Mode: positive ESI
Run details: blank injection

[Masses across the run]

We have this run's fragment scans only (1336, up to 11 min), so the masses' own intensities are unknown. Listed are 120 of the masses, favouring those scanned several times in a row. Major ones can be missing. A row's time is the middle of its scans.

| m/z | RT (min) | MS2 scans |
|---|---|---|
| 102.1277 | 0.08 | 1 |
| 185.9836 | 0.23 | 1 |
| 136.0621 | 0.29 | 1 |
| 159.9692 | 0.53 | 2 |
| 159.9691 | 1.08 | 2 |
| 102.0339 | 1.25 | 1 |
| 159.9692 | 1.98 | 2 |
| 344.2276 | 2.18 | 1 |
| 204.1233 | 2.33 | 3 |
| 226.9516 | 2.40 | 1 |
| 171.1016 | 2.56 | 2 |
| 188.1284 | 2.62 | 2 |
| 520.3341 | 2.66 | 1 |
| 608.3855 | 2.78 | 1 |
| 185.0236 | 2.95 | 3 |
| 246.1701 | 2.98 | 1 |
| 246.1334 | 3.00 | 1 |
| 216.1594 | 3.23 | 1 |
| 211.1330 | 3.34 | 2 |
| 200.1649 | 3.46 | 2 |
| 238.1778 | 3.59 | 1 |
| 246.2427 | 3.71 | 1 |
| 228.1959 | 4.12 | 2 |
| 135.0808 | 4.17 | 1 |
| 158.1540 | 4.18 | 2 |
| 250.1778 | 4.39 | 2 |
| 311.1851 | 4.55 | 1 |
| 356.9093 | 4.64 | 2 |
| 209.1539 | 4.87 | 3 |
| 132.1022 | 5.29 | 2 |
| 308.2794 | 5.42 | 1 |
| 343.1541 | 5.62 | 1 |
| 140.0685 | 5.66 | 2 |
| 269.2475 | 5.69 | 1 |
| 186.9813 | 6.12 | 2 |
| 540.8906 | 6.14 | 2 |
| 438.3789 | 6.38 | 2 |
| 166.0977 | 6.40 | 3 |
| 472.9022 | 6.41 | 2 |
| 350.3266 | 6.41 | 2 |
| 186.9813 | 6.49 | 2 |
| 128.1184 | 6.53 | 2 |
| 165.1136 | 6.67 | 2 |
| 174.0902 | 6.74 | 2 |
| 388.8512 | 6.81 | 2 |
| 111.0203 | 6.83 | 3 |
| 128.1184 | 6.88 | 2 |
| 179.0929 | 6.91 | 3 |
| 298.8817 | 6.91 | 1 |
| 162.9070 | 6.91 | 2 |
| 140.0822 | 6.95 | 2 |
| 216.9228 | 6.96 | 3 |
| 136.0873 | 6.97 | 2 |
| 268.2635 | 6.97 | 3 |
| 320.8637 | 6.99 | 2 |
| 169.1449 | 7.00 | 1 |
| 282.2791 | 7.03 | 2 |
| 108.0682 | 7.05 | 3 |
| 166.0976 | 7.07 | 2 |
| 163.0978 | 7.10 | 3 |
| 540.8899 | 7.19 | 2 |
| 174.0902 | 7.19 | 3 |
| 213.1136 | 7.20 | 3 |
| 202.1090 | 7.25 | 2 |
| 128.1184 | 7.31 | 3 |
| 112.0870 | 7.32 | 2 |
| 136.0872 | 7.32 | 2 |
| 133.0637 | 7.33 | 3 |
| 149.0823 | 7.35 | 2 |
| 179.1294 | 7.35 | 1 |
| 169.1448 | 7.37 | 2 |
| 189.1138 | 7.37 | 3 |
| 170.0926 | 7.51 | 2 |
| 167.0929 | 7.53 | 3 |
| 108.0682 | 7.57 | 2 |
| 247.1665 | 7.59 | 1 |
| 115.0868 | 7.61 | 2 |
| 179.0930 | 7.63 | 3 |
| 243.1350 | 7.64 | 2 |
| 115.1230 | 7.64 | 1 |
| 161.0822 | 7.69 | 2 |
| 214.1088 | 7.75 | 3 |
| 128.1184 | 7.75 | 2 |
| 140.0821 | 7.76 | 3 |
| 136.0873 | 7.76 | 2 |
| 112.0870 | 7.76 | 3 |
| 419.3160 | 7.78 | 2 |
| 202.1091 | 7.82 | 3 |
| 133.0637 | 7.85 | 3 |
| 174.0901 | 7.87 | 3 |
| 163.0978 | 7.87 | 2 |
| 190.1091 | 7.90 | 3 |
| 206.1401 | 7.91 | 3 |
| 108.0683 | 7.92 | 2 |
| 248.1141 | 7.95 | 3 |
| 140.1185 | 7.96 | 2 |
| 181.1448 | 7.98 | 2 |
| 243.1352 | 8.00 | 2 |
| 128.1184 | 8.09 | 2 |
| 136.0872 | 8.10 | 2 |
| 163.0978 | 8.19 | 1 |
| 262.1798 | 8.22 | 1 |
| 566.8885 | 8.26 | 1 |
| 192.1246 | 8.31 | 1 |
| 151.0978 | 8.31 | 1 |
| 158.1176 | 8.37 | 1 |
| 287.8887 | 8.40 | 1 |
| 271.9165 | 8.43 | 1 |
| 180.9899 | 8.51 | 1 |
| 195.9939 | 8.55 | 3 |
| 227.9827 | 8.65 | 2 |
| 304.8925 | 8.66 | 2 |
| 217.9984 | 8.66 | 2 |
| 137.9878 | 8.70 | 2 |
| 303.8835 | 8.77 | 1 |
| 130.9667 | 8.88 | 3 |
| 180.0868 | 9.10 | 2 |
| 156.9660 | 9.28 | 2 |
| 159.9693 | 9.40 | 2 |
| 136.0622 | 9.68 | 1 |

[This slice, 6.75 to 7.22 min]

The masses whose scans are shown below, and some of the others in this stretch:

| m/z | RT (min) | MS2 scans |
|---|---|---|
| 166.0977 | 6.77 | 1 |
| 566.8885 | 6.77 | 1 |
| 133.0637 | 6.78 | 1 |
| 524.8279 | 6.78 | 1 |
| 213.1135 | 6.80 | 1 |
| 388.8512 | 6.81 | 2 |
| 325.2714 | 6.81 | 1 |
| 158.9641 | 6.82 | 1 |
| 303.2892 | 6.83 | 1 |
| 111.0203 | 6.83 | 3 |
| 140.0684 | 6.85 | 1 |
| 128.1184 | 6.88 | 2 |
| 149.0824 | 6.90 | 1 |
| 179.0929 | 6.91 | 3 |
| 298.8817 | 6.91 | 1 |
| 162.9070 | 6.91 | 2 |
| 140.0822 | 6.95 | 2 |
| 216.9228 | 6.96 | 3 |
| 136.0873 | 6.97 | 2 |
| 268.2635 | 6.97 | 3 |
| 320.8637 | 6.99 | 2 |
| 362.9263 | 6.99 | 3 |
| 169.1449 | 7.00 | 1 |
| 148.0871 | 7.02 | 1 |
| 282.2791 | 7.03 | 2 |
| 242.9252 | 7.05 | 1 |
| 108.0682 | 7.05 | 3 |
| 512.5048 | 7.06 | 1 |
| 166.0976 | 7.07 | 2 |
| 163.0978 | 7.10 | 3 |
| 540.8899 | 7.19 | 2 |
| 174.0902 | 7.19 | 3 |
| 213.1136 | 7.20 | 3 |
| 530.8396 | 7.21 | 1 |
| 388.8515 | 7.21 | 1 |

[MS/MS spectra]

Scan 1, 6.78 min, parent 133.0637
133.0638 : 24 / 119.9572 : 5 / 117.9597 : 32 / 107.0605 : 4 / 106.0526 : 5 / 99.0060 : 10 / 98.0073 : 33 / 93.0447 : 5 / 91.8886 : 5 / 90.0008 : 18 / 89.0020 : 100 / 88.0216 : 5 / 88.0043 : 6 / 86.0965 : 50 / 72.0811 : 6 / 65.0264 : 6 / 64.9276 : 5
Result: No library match. No confident formula. By mass alone: 86.0965 C5H12N+, 72.0811 C4H10N+. Possible markers: 86.0965 (leucine or isoleucine immonium).

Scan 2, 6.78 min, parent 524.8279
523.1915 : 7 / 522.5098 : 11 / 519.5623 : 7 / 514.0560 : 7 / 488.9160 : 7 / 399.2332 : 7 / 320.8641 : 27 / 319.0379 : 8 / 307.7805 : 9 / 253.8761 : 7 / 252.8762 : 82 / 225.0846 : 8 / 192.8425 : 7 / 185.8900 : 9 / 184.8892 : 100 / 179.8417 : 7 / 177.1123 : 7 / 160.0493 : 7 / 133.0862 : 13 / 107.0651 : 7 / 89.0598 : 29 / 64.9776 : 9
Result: Reads as inorganic or metal-containing ion. (p = 0.80)

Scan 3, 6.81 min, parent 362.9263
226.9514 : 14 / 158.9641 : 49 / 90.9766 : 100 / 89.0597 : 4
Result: Reads as salt cluster ion. (p = 0.94)

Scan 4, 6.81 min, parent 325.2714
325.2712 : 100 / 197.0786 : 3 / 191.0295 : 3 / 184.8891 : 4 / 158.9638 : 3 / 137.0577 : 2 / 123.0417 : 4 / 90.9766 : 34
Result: Composition C18H38NaO3+; not identified further. Another ion of the same compound would help confirm this.

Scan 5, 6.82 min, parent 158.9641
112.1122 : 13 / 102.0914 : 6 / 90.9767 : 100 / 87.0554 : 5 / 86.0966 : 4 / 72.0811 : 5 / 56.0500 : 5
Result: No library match. No confident formula.

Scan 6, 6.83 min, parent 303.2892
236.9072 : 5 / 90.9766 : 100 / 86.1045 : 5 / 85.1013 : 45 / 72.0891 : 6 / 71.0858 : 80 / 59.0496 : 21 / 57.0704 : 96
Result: Composition C18H39O3+; not identified further. (p = 0.99).
Assigned peaks:
  57.0704: C4H9+
  59.0496: C3H7O+
  71.0858: C5H11+
  85.1013: C6H13+

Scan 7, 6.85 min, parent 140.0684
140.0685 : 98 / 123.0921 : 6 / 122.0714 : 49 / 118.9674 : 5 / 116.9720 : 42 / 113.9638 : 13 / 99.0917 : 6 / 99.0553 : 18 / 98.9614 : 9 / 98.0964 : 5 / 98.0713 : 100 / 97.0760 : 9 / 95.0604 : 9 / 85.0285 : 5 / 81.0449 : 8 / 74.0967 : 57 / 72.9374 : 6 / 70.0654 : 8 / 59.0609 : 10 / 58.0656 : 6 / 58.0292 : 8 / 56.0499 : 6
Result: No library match. No confident formula. By mass alone: 99.0553 C4H7N2O+, 98.0713 C4H8N3+, 95.0604 C5H7N2+, 81.0449 C4H5N2+, 70.0654 C4H8N+, 59.0609 C2H7N2+, 58.0656 C3H8N+, 58.0292 C2H4NO+, 56.0499 C3H6N+.

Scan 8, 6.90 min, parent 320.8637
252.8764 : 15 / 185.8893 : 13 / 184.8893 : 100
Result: Reads as inorganic or metal-containing ion. (p = 0.80)

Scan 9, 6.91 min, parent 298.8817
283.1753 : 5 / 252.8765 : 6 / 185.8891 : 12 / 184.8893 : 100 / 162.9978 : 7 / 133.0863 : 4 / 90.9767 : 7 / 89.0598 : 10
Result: Reads as inorganic or metal-containing ion. (p = 0.80)

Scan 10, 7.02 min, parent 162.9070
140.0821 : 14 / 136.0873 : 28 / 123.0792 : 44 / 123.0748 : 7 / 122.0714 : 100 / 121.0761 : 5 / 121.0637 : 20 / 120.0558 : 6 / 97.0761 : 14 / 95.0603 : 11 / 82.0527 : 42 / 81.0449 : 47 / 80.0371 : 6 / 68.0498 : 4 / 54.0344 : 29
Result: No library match. No confident formula.

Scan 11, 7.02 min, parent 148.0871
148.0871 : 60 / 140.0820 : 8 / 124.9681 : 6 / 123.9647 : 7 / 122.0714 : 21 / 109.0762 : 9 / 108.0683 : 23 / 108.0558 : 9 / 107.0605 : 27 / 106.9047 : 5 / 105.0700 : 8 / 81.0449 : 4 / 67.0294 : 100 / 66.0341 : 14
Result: Tentative composition C8H10N3+. (p = 0.70).
Assigned peaks:
  66.0341: C4H4N+ loss of C4H6N2
  67.0294: C3H3N2+ loss of C5H7N
  81.0449: C4H5N2+ loss of C4H5N
  107.0605: C6H7N2+ loss of C2H3N
  108.0558: C5H6N3+ loss of C3H4
  108.0683: C6H8N2+•
  109.0762: C6H9N2+ loss of C2HN
  122.0714: C6H8N3+ loss of C2H2
  148.0871: precursor

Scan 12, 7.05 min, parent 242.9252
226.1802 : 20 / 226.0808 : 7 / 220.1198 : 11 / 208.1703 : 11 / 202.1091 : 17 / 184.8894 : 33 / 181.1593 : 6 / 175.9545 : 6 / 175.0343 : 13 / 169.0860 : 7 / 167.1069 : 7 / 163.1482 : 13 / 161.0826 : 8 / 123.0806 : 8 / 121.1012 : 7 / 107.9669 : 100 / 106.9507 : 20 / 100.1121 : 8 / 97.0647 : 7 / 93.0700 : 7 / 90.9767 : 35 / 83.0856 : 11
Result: Reads as inorganic or metal-containing ion. This scan alone may not settle the call. (p = 0.78)

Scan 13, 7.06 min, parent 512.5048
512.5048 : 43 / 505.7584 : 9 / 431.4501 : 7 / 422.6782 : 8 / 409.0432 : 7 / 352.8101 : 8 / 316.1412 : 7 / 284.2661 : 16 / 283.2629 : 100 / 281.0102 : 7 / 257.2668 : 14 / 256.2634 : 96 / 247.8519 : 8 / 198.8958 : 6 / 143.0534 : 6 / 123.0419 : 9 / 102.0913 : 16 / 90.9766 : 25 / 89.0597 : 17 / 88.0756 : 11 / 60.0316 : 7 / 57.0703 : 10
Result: Tentative composition C32H66NO3+. (p = 0.84).
Assigned peaks:
  57.0703: C4H9+
  88.0756: C4H10NO+
  102.0913: C5H12NO+
  256.2634: C16H34NO+
  283.2629: C18H35O2+
  512.5048: precursor

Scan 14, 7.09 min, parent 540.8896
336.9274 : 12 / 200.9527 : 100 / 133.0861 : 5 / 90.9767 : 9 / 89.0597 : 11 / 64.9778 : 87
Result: Reads as inorganic or metal-containing ion. (p = 0.80)

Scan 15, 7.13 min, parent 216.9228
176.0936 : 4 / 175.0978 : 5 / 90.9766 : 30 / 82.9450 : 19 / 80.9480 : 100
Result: Reads as inorganic or metal-containing ion. (p = 0.80)

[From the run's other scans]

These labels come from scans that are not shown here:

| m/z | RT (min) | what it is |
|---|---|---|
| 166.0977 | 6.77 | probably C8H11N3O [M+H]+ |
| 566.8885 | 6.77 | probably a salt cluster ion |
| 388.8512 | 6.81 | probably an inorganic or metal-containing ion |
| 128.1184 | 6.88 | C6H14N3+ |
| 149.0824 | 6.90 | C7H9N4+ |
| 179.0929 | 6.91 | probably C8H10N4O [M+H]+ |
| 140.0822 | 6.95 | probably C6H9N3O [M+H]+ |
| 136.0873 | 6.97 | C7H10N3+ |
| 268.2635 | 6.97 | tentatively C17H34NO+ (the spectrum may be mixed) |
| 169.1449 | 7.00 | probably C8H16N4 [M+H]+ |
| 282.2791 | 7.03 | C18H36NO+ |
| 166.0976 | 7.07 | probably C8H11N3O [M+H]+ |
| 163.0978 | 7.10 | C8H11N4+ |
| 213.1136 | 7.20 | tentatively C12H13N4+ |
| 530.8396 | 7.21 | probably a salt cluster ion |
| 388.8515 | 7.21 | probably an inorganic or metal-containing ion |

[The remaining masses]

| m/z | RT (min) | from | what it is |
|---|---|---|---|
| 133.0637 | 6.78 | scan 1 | unknown |
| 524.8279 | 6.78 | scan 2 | probably an inorganic or metal-containing ion |
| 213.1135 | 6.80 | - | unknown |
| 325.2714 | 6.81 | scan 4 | probably C18H38NaO3+ |
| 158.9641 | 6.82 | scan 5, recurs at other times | unknown (perhaps background, or a peak's tail) |
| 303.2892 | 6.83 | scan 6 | C18H39O3+ |
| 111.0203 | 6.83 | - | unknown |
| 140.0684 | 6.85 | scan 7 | unknown |
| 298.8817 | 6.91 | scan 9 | probably an inorganic or metal-containing ion |
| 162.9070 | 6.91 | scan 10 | unknown |
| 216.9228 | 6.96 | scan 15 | probably an inorganic or metal-containing ion |
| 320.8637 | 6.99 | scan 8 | probably an inorganic or metal-containing ion |
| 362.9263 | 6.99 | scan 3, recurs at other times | probably a salt cluster ion (perhaps background, or a peak's tail) |
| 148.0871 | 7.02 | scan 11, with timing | probably [M+H-H2O]+ of the molecule that gives 166.0976 (C8H11N3O) |
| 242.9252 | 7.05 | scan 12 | probably an inorganic or metal-containing ion |
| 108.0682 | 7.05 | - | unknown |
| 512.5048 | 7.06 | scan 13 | tentatively C32H66NO3+ |
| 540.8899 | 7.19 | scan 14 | probably an inorganic or metal-containing ion |
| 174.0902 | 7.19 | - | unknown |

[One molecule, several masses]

- At 7.07 min, 2 masses probably come from one molecule, C8H11N3O: 166.0976 [M+H]+ and 148.0871 [M+H-H2O]+.